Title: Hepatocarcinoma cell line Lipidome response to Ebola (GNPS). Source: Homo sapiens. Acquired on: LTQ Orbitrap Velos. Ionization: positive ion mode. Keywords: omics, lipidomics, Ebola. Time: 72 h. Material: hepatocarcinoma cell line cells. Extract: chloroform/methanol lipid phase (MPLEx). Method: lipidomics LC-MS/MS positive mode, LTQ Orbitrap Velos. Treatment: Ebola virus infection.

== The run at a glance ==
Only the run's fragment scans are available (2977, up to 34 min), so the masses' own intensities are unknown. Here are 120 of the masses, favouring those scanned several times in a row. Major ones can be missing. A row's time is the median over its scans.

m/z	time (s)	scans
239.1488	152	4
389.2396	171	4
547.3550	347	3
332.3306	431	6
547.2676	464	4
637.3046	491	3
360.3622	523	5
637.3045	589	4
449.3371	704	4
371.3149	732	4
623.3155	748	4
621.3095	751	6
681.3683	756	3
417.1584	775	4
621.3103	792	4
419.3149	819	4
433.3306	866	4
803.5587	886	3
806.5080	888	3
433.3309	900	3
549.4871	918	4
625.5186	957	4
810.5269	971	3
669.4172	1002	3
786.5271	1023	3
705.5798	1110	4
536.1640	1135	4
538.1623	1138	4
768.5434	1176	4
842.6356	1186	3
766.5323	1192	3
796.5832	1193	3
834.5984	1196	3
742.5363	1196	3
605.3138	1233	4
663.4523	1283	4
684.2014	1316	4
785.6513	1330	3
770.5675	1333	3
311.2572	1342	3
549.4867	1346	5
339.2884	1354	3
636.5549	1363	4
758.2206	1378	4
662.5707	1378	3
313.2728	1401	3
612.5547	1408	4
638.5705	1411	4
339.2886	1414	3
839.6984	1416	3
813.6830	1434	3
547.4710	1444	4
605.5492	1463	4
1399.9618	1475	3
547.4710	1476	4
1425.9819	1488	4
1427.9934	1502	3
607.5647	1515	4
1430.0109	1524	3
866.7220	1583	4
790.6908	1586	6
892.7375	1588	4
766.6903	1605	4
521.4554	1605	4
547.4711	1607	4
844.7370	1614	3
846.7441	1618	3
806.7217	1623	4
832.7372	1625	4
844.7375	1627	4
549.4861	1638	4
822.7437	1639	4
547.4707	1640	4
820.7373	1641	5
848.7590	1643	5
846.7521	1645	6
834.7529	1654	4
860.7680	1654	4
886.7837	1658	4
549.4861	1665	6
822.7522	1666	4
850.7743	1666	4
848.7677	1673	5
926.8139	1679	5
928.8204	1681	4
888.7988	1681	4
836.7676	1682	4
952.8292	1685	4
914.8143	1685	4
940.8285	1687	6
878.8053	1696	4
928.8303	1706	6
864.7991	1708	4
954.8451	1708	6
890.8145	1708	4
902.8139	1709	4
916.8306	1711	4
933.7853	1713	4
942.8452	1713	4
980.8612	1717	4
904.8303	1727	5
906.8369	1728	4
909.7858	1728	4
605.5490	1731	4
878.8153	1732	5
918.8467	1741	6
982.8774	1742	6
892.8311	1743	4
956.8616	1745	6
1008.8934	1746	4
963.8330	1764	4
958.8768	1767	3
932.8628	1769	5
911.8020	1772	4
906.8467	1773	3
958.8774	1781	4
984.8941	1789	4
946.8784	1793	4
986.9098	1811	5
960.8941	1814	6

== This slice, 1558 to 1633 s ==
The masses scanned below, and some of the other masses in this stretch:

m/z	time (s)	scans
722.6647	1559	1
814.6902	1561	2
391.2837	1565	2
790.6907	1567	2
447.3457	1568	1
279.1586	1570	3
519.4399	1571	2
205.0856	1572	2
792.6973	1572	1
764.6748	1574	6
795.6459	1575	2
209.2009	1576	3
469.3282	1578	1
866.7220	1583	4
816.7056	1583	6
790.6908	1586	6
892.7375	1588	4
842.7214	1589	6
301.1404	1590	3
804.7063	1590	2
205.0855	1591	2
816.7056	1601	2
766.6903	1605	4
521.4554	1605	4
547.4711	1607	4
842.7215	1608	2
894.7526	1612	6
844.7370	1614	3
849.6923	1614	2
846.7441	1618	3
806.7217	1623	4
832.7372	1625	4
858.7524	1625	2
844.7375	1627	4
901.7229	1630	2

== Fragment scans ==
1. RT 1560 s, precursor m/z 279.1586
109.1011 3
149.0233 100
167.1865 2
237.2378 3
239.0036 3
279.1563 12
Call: C16H23O4+; most likely C16H22O4 as [M+H]+. No structure assigned. (p = 0.82).
Ranked candidates for C16H22O4 [M+H]+: Dibutyl phthalate, CCCCOC(=O)c1ccccc1C(=O)OCCCC 0.32; Diisobutyl phthalate, CC(C)COC(=O)c1ccccc1C(=O)OCC(C)C 0.10; Octyl hydrogen phthalate, CCCCCCCCOC(=O)c1ccccc1C(=O)O 0.07; not listed 0.51
Peak formulas, by exact mass: 279.1563: C16H23O4+ precursor; 149.0233: C8H5O3+

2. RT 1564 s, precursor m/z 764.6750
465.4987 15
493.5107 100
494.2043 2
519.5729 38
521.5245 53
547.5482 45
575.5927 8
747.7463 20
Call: Tentative composition C47H90NO6+.

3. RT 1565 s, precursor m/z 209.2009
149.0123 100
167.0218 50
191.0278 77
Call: Reads as siloxane background ion. A better scan would help confirm this. (p = 0.91)

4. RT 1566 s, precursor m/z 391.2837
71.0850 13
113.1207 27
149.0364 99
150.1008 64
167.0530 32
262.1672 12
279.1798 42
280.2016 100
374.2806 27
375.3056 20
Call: Tentative composition C24H39O4+. A better scan would help confirm this. Some main peaks are unassigned, so the spectrum may be mixed.

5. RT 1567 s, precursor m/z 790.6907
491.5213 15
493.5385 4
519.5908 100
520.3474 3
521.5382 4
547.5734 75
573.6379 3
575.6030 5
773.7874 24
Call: The ion is C49H92NO6+. A better scan would help confirm this.

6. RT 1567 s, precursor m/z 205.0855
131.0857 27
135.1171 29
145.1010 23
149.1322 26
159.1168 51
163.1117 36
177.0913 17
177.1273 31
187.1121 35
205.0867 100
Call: Tentative composition C12H13O3+. A better scan would help confirm this.

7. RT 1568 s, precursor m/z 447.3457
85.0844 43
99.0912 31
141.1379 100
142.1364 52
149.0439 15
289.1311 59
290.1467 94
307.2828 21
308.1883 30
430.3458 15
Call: Tentative composition C28H47O4+. A better scan would help confirm this. Some main peaks are unassigned, so the spectrum may be mixed.

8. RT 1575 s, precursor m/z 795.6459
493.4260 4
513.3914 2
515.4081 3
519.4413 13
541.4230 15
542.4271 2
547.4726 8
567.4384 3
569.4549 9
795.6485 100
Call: C49H88NaO6+; most likely C49H88O6 as [M+Na]+. No structure assigned. (p = 0.92).
Peak formulas, by exact mass: 795.6485: C49H88NaO6+ precursor; 567.4384: C35H60NaO4+; 547.4726: C35H63O4+; 519.4413: C33H59O4+; 513.3914: C31H54NaO4+; 493.4260: C31H57O4+

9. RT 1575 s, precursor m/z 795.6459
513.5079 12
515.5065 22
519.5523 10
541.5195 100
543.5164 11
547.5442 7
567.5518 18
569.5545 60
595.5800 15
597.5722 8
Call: C49H88NaO6+; most likely C49H88O6 as [M+Na]+. No structure assigned. A better scan would help confirm this. (p = 0.86).
Peak formulas, by exact mass: 567.5518: C40H71O+; 541.5195: C34H69O4+

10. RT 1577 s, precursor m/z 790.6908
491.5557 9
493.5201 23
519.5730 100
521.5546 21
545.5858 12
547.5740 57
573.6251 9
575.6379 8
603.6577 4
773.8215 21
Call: Tentative composition C49H92NO6+. (p = 0.74).
Peak formulas, by exact mass: 491.5557: C35H71+

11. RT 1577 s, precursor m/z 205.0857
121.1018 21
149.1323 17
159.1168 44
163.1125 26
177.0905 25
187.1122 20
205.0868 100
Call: Tentative composition C12H13O3+. A better scan would help confirm this.

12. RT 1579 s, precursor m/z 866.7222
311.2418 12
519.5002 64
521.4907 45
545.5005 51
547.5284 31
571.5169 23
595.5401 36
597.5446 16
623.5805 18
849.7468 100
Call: Tentative composition C55H96NO6+. (p = 0.87).
Peak formulas, by exact mass: 597.5446: C37H73O5+; 521.4907: C34H65O3+

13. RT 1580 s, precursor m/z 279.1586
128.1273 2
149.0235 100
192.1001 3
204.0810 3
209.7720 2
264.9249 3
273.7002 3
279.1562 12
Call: C16H23O4+; most likely C16H22O4 as [M+H]+. No structure assigned. (p = 0.89).
Ranked candidates for C16H22O4 [M+H]+: Dibutyl phthalate, CCCCOC(=O)c1ccccc1C(=O)OCCCC 0.29; Diisobutyl phthalate, CC(C)COC(=O)c1ccccc1C(=O)OCC(C)C 0.08; Octyl hydrogen phthalate, CCCCCCCCOC(=O)c1ccccc1C(=O)O 0.07; not listed 0.56
Peak formulas, by exact mass: 279.1562: C16H23O4+ precursor; 149.0235: C8H5O3+

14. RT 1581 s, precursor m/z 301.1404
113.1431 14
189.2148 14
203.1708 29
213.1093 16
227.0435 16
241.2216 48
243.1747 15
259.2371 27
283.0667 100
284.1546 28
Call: Tentative composition C16H22NaO4+. A better scan would help confirm this. Some main peaks are unassigned, so the spectrum may be mixed.

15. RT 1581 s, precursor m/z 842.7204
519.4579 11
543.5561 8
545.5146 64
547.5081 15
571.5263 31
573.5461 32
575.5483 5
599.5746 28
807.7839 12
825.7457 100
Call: Tentative composition C53H96NO6+.

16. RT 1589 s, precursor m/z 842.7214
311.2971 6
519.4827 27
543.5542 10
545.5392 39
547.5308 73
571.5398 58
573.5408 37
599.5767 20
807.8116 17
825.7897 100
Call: Tentative composition C53H96NO6+.

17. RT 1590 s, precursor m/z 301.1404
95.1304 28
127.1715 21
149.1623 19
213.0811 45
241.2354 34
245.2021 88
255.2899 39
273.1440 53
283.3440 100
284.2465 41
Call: Tentative composition C16H22NaO4+. Some main peaks are unassigned, so the spectrum may be mixed.

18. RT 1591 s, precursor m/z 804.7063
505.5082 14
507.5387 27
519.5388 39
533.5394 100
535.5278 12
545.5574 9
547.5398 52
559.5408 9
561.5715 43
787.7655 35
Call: Tentative composition C50H94NO6+.

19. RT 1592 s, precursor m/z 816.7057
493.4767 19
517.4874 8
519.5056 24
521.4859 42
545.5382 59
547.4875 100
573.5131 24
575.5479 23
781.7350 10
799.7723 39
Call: Tentative composition C51H94NO6+. Some main peaks are unassigned, so the spectrum may be mixed.

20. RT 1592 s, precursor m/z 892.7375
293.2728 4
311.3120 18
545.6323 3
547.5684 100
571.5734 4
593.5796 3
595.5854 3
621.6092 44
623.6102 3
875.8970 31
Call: Tentative composition C57H98NO6+. A better scan would help confirm this. (p = 0.76)

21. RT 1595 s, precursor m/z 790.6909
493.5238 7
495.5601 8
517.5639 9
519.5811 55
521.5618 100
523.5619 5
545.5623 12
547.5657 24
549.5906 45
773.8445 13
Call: The ion is C49H92NO6+. A better scan would help confirm this.

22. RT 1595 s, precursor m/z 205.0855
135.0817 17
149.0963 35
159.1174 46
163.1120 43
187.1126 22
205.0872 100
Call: Tentative composition C12H13O3+.

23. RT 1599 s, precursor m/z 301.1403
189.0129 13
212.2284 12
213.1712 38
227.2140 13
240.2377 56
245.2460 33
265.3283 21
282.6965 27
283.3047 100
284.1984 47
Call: The ion is C16H22NaO4+. This ion alone may not settle the call. Some main peaks are unassigned, so the spectrum may be mixed.

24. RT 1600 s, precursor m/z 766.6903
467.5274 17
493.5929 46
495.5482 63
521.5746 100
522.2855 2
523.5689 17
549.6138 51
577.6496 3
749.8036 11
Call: The ion is C47H92NO6+. A better scan would help confirm this.

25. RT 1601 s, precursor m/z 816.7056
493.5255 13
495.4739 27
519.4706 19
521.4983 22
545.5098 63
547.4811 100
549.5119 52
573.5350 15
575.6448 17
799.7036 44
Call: The ion is C51H94NO6+. (p = 0.93).
Peak formulas, by exact mass: 799.7036: C51H93NO5+•

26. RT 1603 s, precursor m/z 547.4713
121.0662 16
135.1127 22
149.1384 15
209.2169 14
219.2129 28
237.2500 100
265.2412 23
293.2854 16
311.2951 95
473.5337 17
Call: Tentative composition C35H63O4+.

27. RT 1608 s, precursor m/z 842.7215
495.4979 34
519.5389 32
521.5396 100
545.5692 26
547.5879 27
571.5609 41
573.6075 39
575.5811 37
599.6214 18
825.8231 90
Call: Tentative composition C53H96NO6+.

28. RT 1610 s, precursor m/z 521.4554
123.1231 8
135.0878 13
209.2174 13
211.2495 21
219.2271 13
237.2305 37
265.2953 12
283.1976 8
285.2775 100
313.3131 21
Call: The ion is C33H61O4+. A better scan would help confirm this.

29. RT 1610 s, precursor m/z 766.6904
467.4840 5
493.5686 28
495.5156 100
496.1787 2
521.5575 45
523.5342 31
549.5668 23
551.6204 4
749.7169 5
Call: Tentative composition C47H92NO6+. (p = 0.78).
Peak formulas, by exact mass: 495.5156: C33H67O2+; 467.4840: C31H63O2+

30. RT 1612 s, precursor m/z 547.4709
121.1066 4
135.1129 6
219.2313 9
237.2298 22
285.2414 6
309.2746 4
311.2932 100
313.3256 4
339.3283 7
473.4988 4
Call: Tentative composition C35H63O4+.

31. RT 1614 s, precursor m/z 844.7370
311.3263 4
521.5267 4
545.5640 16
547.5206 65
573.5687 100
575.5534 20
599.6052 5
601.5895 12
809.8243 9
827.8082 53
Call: Tentative composition C53H98NO6+.

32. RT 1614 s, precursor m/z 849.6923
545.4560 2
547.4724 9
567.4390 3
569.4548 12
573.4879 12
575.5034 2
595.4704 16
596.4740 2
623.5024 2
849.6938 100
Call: Tentative composition C53H94NaO6+.
Peak formulas, by exact mass: 849.6938: C53H94NaO6+ precursor; 575.5034: C37H67O4+; 573.4879: C37H65O4+; 547.4724: C35H63O4+

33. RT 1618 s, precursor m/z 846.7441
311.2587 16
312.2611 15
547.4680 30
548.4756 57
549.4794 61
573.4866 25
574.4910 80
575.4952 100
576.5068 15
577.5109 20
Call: Tentative composition C53H98NO6+. What was isolated is the M+2 isotope of that ion.

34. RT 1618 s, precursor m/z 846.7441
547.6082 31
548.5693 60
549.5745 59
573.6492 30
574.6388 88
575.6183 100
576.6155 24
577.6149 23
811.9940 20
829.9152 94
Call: Tentative composition C53H98NO6+. What was isolated is the M+2 isotope of that ion.

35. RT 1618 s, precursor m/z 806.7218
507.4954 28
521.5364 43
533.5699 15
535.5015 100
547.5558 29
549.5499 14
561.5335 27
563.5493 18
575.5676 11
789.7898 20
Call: The ion is C50H96NO6+. A better scan would help confirm this.

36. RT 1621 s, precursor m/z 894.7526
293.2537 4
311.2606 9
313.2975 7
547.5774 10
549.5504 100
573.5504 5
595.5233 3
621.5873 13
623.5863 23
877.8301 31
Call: Tentative composition C57H100NO6+.

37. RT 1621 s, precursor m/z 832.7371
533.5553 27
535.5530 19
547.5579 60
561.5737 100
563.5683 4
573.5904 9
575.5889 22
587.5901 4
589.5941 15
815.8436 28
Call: Tentative composition C52H98NO6+.

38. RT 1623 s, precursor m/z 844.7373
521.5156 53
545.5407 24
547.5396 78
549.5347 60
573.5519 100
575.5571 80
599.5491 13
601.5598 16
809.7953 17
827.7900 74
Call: Tentative composition C53H98NO6+.

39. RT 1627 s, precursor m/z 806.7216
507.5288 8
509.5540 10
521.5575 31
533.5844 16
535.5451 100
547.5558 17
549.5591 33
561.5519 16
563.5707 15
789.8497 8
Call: Tentative composition C50H96NO6+. (p = 0.76).
Peak formulas, by exact mass: 549.5591: C37H73O2+; 535.5451: C36H71O2+

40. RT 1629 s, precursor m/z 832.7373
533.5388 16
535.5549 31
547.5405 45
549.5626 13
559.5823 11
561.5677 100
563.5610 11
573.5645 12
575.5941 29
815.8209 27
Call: Tentative composition C52H98NO6+. A better scan would help confirm this.

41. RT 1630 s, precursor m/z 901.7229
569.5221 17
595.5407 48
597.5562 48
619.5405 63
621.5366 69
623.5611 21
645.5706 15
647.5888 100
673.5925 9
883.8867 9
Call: The ion is C57H98NaO6+. A better scan would help confirm this. (p = 0.91).
Peak formulas, by exact mass: 673.5925: C47H77O2+; 623.5611: C39H75O5+; 619.5405: C41H72NaO2+; 597.5562: C39H74NaO2+; 595.5407: C39H72NaO2+

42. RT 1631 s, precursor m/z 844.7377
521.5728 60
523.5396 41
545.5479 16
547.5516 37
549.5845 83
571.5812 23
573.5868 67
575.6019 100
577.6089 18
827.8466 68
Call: Tentative composition C53H98NO6+.

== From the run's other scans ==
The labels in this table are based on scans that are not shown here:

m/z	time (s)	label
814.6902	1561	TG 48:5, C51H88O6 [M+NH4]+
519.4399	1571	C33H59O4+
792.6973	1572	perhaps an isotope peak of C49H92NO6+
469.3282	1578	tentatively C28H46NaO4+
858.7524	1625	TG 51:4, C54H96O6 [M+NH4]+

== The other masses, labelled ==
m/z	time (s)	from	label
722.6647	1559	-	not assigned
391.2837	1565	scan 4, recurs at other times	tentatively C24H39O4+ (the spectrum may be mixed) (perhaps background, or a peak's tail)
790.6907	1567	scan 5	probably C49H92NO6+
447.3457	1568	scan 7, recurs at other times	tentatively C28H47O4+ (the spectrum may be mixed) (perhaps background, or a peak's tail)
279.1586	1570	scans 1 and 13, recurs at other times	probably C16H22O4 [M+H]+ (perhaps background, or a peak's tail)
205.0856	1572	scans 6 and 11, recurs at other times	tentatively C12H13O3+ (perhaps background, or a peak's tail)
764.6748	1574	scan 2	tentatively C47H90NO6+
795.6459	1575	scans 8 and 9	probably C49H88O6 [M+Na]+
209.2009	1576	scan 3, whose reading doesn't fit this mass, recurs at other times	not assigned (perhaps background, or a peak's tail)
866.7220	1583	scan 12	tentatively C55H96NO6+
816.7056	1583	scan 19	tentatively C51H94NO6+ (the spectrum may be mixed)
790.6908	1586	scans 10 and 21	tentatively C49H92NO6+
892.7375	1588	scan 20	tentatively C57H98NO6+
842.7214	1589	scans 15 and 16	tentatively C53H96NO6+
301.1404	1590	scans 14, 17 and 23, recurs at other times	tentatively C16H22NaO4+ (the spectrum may be mixed) (perhaps background, or a peak's tail)
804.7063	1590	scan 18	tentatively C50H94NO6+
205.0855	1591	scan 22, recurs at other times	tentatively C12H13O3+ (perhaps background, or a peak's tail)
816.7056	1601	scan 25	C51H94NO6+
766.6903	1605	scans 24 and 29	probably C47H92NO6+
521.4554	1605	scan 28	probably C33H61O4+
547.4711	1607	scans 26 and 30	tentatively C35H63O4+
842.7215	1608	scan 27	tentatively C53H96NO6+
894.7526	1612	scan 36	tentatively C57H100NO6+
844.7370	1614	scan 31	tentatively C53H98NO6+
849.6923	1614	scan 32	tentatively C53H94NaO6+
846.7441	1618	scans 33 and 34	perhaps an isotope peak of C53H98NO6+
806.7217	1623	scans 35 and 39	probably C50H96NO6+
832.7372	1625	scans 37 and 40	tentatively C52H98NO6+
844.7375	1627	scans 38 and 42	tentatively C53H98NO6+
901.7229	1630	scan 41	probably C57H98NaO6+